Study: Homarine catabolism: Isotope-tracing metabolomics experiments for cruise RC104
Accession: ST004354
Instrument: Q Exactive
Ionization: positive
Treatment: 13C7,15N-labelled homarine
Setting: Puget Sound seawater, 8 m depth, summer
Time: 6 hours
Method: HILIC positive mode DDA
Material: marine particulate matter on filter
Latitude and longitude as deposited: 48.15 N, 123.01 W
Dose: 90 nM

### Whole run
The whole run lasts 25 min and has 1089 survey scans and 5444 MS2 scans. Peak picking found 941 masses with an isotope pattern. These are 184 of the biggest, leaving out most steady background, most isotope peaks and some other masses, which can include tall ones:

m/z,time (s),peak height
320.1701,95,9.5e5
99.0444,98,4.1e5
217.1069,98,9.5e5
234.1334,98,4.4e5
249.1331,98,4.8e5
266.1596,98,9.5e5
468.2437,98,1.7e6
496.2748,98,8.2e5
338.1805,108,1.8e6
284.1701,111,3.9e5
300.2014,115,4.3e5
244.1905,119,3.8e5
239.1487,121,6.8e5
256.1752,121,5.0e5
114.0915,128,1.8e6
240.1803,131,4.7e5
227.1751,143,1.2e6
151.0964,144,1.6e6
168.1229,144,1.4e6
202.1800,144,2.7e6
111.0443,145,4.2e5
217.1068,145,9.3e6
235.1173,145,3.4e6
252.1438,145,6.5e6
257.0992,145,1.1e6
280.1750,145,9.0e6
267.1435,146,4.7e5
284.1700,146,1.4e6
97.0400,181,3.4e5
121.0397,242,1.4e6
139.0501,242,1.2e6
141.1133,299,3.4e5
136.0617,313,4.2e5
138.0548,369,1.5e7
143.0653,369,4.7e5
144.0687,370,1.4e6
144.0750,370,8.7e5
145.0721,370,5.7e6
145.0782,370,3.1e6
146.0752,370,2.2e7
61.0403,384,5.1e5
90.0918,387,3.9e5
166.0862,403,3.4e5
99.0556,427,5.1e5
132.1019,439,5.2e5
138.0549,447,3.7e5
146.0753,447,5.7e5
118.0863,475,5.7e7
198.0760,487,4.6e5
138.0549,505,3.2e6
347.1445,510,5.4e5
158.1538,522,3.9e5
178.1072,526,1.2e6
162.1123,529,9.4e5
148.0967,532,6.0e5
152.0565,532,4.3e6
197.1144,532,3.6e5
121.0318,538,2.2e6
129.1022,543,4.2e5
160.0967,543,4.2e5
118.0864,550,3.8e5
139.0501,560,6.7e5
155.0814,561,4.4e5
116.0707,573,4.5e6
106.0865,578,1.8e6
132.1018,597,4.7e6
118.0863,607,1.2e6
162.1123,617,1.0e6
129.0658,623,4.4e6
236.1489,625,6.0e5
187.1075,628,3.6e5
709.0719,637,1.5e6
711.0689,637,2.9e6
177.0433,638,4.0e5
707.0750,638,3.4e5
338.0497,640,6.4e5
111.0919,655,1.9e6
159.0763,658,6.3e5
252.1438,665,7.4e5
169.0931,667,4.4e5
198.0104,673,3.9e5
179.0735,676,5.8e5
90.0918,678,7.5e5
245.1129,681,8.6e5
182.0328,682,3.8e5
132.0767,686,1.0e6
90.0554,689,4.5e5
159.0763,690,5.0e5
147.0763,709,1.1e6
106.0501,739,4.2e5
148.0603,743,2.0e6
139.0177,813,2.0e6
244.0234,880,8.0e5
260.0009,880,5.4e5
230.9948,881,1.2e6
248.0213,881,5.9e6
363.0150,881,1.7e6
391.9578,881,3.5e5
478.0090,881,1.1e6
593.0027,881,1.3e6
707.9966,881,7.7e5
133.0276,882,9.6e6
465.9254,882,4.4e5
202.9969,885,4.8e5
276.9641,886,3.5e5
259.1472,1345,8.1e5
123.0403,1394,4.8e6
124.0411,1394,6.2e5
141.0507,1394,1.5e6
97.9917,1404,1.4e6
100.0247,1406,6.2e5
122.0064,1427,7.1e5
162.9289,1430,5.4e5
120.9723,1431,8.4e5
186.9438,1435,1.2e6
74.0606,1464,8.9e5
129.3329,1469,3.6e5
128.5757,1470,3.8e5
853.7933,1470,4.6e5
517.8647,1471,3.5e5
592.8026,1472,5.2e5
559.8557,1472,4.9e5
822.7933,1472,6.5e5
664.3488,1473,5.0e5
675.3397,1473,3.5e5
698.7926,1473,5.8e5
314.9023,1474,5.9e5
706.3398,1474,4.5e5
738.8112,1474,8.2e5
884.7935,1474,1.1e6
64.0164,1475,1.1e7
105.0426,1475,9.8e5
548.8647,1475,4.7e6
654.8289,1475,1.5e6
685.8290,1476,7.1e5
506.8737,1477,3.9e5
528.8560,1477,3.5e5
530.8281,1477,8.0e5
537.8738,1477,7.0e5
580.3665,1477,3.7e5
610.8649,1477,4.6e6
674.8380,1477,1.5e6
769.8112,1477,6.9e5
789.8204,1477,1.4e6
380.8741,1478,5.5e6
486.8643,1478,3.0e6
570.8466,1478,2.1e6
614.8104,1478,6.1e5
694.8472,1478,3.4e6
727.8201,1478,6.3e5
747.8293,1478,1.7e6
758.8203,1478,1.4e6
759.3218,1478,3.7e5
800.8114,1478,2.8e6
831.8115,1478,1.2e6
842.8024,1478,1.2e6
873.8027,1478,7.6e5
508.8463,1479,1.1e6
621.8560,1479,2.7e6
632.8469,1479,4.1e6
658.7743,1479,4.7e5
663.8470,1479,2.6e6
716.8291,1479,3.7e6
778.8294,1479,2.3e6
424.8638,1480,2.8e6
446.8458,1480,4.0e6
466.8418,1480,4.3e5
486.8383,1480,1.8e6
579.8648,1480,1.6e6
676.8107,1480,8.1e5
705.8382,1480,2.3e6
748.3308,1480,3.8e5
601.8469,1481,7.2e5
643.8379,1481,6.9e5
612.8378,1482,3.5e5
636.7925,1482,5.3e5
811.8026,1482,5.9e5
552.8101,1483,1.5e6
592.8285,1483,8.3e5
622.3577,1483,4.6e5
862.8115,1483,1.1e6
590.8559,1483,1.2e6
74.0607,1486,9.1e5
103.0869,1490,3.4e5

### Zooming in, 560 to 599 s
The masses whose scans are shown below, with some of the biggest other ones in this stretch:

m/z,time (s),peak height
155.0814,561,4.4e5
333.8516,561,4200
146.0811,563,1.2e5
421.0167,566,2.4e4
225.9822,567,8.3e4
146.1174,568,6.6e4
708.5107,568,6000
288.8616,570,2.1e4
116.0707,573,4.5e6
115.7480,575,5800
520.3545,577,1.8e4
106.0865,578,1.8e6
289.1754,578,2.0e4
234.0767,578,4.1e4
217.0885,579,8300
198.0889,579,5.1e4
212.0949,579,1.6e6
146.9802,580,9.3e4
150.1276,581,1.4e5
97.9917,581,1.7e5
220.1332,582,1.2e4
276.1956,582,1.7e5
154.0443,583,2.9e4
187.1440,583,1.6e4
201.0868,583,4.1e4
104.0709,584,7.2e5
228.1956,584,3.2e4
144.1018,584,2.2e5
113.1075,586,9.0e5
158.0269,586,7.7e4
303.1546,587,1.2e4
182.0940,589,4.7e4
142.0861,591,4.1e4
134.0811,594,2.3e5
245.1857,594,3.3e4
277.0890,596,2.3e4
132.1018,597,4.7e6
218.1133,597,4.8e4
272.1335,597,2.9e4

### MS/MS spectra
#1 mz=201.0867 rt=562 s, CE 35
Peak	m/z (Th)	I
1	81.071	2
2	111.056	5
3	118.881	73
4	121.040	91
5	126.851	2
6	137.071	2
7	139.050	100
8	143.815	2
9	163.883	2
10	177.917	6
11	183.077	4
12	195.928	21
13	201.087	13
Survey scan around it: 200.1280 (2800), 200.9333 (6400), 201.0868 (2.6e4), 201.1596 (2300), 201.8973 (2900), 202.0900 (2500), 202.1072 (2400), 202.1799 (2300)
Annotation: Best ion formula, uncertain: C8H13N2O4+. Another ion of the same compound would help confirm this.
Peak formulas, by exact mass: 201.087 = precursor; 183.077 = C8H11N2O3+ loss of H2O; 139.050 = C6H7N2O2+ loss of C2H6O2; 121.040 = C6H5N2O+; 111.056 = C5H7N2O+ loss of C3H6O3

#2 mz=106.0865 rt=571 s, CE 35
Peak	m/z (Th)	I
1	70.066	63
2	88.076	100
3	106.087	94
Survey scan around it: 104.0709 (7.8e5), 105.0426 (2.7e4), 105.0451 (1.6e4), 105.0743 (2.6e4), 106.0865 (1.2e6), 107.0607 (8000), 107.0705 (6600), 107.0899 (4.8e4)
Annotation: [M+H]+ of C4H11NO2: Diethanolamine, OCCNCCO.
Peak formulas, by exact mass: 106.087 = precursor; 88.076 = C4H10NO+ loss of H2O; 70.066 = C4H8N+ loss of 2 H2O
Structure candidates for C4H11NO2 [M+H]+, most likely first: 95% Diethanolamine, OCCNCCO; 5% not listed

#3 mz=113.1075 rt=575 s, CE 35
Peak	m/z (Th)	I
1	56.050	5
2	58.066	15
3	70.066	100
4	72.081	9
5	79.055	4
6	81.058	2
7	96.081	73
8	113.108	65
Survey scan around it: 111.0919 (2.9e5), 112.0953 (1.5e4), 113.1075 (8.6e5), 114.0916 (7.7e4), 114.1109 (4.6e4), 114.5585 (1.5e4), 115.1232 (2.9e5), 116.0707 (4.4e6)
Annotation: Ion C6H13N2+, likely [M+H]+ of C6H12N2; structure open.
Peak formulas, by exact mass: 113.108 = precursor; 96.081 = C6H10N+ loss of NH3; 72.081 = C4H10N+ loss of C2H3N; 70.066 = C4H8N+ loss of C2H5N; 58.066 = C3H8N+ loss of C3H5N; 56.050 = C3H6N+ loss of C3H7N

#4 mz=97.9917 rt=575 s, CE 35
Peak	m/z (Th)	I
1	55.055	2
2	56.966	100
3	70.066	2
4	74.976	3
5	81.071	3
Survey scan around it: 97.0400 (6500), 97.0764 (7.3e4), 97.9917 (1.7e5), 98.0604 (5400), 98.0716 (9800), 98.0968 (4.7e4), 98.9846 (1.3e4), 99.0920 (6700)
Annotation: Reads as inorganic or metal-containing ion.

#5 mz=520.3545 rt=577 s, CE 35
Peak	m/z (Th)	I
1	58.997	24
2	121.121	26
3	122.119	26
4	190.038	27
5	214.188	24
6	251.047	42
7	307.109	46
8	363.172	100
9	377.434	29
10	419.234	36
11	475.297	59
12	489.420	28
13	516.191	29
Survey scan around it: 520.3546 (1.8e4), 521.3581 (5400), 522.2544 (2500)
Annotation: Best ion formula, uncertain: C30H51NO4P+. A better scan would help confirm this.

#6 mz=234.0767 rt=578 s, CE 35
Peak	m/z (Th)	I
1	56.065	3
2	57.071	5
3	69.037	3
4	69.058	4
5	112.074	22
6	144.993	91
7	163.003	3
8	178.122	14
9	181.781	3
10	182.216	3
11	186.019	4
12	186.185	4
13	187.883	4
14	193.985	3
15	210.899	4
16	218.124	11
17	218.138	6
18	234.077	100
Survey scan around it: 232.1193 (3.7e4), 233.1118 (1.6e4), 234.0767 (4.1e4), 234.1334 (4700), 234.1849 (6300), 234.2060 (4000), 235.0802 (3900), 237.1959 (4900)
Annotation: [M+Na]+ of C7H17NO4S; best candidate, uncertain: C[N+](C)(CCO)CCCS(=O)(=O)[O-]. Likely class: Organic sulfonic acids and derivatives.
Peak formulas, by exact mass: 234.077 = precursor; 144.993 = C3H6NaO3S+ loss of C4H11NO; 112.074 = C4H11NNaO+; 57.071 = C4H9+
Structure candidates for C7H17NO4S [M+Na]+, most likely first: 53% C[N+](C)(CCO)CCCS(=O)(=O)[O-]; 47% not listed

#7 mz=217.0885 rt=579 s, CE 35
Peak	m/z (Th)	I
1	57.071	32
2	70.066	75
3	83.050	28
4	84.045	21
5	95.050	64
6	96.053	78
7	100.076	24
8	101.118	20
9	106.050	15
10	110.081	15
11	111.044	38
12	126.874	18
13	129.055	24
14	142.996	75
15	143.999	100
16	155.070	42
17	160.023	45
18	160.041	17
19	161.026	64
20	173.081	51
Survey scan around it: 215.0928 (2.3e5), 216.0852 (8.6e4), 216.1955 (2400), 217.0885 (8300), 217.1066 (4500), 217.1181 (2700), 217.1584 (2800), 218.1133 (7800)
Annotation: Neutral losses: C4H8 to 161.026. Low-mass fragments fit 155.070 C8H11O3+, 129.055 C6H9O3+, 111.044 C6H7O2+, 95.050 C6H7O+, 83.050 C5H7O+. No confident formula. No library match. The spectrum may be mixed.

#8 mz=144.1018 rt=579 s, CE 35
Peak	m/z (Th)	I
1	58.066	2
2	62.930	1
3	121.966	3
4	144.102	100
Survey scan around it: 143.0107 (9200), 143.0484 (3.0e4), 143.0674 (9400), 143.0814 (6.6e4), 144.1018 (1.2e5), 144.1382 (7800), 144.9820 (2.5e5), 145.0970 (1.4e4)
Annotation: Best ion formula, uncertain: C7H14NO2+.

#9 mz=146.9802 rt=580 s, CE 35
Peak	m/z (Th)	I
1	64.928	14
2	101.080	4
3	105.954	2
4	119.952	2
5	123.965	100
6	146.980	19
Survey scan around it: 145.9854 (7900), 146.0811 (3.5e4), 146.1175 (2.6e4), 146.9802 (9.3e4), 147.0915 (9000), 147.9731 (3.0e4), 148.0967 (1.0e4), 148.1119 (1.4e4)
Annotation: Probably not a sample metabolite as such: magnesium adduct ion, MgC2H4N2O2Cl+.

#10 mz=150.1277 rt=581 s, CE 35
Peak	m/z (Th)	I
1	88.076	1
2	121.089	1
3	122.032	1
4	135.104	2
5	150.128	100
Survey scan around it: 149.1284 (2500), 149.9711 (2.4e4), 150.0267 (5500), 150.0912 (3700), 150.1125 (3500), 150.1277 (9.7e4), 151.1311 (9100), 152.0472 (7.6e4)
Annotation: The ion is C10H16N+.
Peak formulas, by exact mass: 150.128 = precursor; 135.104 = C9H13N+•; 121.089 = C8H11N+•

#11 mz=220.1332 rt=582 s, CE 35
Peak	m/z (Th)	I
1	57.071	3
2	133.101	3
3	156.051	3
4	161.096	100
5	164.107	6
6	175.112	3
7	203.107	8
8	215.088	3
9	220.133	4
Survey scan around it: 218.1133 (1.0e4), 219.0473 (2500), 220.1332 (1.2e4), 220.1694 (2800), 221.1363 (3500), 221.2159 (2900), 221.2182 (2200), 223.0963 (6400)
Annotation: The ion is C13H18NO2+.
Peak formulas, by exact mass: 220.133 = precursor; 203.107 = C13H15O2+ loss of NH3; 164.107 = C10H14NO+ loss of C3H4O; 161.096 = C11H13O+ loss of C2H5NO

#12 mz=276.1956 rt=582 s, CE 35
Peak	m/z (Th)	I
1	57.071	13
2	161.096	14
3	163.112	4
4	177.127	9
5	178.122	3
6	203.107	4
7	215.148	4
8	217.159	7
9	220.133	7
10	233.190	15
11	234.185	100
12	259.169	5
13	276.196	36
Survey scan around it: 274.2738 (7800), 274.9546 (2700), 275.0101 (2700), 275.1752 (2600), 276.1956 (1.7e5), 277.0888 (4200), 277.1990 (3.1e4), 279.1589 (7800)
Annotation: The ion is C17H26NO2+.
Peak formulas, by exact mass: 276.196 = precursor; 259.169 = C17H23O2+ loss of NH3; 234.185 = C15H24NO+ loss of C2H2O; 233.190 = C16H25O+ loss of HNCO; 220.133 = C13H18NO2+ loss of C4H8; 217.159 = C15H21O+ loss of C2H5NO; 177.127 = C12H17O+ loss of C5H9NO; 161.096 = C11H13O+; 57.071 = C4H9+
Structure candidates for C17H25NO2 [M+H]+, most likely first: 10% CC(C)(C)c1cc(C2CC(=O)N2)cc(C(C)(C)C)c1O (in silico); 3% 3-(3,5-ditert-butyl-2-hydroxyphenyl)prop-2-enamide, CC(C)(C)c1cc(C=CC(N)=O)c(O)c(C(C)(C)C)c1; 87% not listed

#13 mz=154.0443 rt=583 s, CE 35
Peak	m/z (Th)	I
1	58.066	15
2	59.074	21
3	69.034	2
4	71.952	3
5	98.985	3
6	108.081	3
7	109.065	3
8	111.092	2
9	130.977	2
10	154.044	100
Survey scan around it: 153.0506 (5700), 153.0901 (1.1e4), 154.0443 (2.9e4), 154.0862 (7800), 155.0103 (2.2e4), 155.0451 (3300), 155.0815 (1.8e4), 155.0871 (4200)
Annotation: Low-mass fragments fit 109.065 C7H9O+. No confident formula. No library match.

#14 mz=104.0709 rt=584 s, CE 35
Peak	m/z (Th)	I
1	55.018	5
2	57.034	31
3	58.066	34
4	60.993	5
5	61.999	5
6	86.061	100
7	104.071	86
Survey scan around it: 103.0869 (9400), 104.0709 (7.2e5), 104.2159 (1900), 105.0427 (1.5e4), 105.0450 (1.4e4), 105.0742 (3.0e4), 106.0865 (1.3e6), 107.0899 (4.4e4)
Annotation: [M+H]+ of C4H9NO2, probably 3-aminoisobutanoic acid, CC(CN)C(=O)O.
Peak formulas, by exact mass: 104.071 = precursor; 86.061 = C4H8NO+ loss of H2O; 58.066 = C3H8N+ loss of CH2O2; 57.034 = C3H5O+ loss of CH5NO; 55.018 = C3H3O+
Structure candidates for C4H9NO2 [M+H]+, most likely first: 80% 3-aminoisobutanoic acid, CC(CN)C(=O)O; 20% not listed

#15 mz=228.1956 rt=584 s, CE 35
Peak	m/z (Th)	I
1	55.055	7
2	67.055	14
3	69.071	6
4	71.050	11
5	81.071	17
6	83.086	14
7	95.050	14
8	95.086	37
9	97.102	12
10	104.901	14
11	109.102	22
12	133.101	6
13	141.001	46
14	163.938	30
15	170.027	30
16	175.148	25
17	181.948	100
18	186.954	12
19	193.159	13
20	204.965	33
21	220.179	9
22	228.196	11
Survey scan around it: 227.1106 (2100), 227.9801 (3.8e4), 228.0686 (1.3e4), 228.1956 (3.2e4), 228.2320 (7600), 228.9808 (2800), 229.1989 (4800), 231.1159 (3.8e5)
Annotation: Best ion formula, uncertain: C13H26NO2+. Much of the strong signal is not assigned to this ion. The spectrum may be mixed.

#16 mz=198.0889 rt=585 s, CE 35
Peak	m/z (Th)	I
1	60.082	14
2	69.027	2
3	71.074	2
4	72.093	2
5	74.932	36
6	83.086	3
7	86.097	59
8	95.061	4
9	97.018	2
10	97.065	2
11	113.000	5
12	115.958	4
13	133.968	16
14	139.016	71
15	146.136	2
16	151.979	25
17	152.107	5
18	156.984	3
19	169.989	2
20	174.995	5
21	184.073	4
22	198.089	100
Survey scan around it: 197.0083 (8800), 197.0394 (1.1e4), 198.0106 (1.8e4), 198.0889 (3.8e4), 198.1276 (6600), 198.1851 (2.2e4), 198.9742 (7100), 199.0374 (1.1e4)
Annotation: The ion is C6H17NO4P+. The spectrum may be mixed.
Peak formulas, by exact mass: 198.089 = precursor; 184.073 = C5H15NO4P+ loss of CH2; 139.016 = C3H8O4P+ loss of C3H9N; 113.000 = CH6O4P+ loss of C5H11N; 86.097 = C5H12N+; 83.086 = C6H11+; 60.082 = C3H10N+
Structure candidates for C6H16NO4P [M+H]+, most likely first: 24% 2-[hydroxy(methoxy)phosphoryl]oxyethyl-trimethylazanium, COP(=O)([O-])OCC[N+](C)(C)C; 76% not listed

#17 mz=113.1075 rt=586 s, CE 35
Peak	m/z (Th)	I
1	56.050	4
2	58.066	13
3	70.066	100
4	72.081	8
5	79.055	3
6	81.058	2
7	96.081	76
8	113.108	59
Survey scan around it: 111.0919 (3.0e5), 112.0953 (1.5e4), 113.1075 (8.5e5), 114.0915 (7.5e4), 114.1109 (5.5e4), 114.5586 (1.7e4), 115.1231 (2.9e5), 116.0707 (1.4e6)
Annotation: Ion C6H13N2+, likely [M+H]+ of C6H12N2; structure open.
Peak formulas, by exact mass: 113.108 = precursor; 96.081 = C6H10N+ loss of NH3; 72.081 = C4H10N+ loss of C2H3N; 70.066 = C4H8N+ loss of C2H5N; 58.066 = C3H8N+ loss of C3H5N

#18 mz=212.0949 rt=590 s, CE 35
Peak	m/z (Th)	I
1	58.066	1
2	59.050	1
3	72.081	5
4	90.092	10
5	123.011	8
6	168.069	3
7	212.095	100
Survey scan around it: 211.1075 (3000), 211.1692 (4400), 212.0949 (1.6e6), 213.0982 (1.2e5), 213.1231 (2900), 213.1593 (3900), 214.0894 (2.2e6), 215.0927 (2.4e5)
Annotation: The ion is C7H18NO4S+.
Peak formulas, by exact mass: 212.095 = precursor; 168.069 = C5H14NO3S+ loss of C2H4O; 123.011 = C3H7O3S+ loss of C4H11NO; 90.092 = C4H12NO+; 72.081 = C4H10N+; 59.050 = C3H7O+; 58.066 = C3H8N+

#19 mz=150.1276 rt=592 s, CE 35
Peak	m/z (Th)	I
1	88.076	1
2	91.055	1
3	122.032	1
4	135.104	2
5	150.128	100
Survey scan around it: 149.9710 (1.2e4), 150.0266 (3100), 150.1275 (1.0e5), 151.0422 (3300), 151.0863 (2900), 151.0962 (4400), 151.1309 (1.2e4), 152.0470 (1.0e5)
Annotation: The ion is C10H16N+.
Peak formulas, by exact mass: 150.128 = precursor; 135.104 = C9H13N+•; 91.055 = C7H7+ loss of C3H9N

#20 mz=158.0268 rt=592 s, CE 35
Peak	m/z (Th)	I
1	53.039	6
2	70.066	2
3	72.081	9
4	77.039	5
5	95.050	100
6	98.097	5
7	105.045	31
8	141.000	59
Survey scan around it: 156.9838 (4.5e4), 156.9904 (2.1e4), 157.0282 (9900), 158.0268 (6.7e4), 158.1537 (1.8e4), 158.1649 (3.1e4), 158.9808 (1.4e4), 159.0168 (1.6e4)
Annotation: The ion is C6H8NO2S+.
Peak formulas, by exact mass: 141.000 = C6H5O2S+ loss of NH3; 95.050 = C6H7O+ loss of HNOS; 77.039 = C6H5+ loss of H3NO2S; 53.039 = C4H5+

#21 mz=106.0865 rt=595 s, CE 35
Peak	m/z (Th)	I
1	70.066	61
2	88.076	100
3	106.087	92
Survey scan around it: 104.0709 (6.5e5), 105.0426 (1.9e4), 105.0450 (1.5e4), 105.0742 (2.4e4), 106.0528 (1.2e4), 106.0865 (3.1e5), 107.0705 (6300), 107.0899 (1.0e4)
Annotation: [M+H]+ of C4H11NO2: Diethanolamine, OCCNCCO. Likely class: Organonitrogen compounds.
Peak formulas, by exact mass: 106.087 = precursor; 88.076 = C4H10NO+ loss of H2O; 70.066 = C4H8N+ loss of 2 H2O
Structure candidates for C4H11NO2 [M+H]+, most likely first: 95% Diethanolamine, OCCNCCO; 5% not listed

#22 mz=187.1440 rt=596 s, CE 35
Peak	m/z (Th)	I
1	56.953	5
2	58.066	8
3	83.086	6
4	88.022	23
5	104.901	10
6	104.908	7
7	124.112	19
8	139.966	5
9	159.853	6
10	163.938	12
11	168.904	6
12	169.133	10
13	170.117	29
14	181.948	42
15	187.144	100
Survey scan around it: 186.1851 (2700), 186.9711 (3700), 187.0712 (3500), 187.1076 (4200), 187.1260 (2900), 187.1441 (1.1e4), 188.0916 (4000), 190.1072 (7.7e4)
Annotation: Best ion formula, uncertain: C9H19N2O2+. The spectrum may be mixed.

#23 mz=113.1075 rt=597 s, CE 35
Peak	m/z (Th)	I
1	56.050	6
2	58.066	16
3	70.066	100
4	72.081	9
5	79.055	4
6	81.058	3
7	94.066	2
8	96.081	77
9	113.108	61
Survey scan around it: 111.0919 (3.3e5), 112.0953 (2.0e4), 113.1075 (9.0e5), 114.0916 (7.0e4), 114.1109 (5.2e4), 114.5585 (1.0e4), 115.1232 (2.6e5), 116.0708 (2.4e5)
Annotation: Ion C6H13N2+, likely [M+H]+ of C6H12N2; structure open.
Peak formulas, by exact mass: 113.108 = precursor; 96.081 = C6H10N+ loss of NH3; 72.081 = C4H10N+ loss of C2H3N; 70.066 = C4H8N+ loss of C2H5N; 58.066 = C3H8N+ loss of C3H5N; 56.050 = C3H6N+ loss of C3H7N

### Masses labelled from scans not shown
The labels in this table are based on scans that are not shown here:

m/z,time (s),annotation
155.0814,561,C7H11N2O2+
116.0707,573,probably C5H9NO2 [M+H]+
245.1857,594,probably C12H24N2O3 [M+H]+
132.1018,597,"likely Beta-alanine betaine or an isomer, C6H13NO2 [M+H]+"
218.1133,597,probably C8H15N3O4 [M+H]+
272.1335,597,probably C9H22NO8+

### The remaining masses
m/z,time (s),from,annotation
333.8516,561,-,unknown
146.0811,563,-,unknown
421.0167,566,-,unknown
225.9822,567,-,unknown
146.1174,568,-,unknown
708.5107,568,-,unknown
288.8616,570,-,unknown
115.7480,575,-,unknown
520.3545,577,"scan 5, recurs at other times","tentatively C30H51NO4P+ (perhaps background, or a peak's tail)"
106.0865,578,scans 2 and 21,"Diethanolamine, C4H11NO2 [M+H]+, usually a lab contaminant"
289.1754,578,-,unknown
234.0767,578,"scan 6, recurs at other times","tentatively C[N+](C)(CCO)CCCS(=O)(=O)[O-], C7H17NO4S [M+Na]+, usually a lab contaminant (perhaps background, or a peak's tail)"
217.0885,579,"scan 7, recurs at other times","unknown (perhaps background, or a peak's tail)"
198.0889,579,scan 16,C6H17NO4P+ (the spectrum may be mixed)
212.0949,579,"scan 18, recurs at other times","C7H18NO4S+ (perhaps background, or a peak's tail)"
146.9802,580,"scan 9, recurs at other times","probably a magnesium adduct ion (perhaps background, or a peak's tail)"
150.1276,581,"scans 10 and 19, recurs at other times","C10H16N+ (perhaps background, or a peak's tail)"
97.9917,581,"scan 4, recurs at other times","probably an inorganic or metal-containing ion (perhaps background, or a peak's tail)"
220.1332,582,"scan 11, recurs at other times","C13H18NO2+ (perhaps background, or a peak's tail)"
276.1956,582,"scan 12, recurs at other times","C17H26NO2+ (perhaps background, or a peak's tail)"
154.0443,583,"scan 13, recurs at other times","unknown (perhaps background, or a peak's tail)"
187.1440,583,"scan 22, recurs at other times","tentatively C9H19N2O2+ (the spectrum may be mixed) (perhaps background, or a peak's tail)"
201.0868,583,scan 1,tentatively C8H13N2O4+
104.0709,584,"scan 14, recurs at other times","likely 3-aminoisobutanoic acid, C4H9NO2 [M+H]+ (perhaps background, or a peak's tail)"
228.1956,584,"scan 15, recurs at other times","tentatively C13H26NO2+ (the spectrum may be mixed) (perhaps background, or a peak's tail)"
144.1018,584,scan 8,tentatively C7H14NO2+
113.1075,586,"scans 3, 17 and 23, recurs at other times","probably C6H12N2 [M+H]+ (perhaps background, or a peak's tail)"
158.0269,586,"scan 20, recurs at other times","C6H8NO2S+ (perhaps background, or a peak's tail)"
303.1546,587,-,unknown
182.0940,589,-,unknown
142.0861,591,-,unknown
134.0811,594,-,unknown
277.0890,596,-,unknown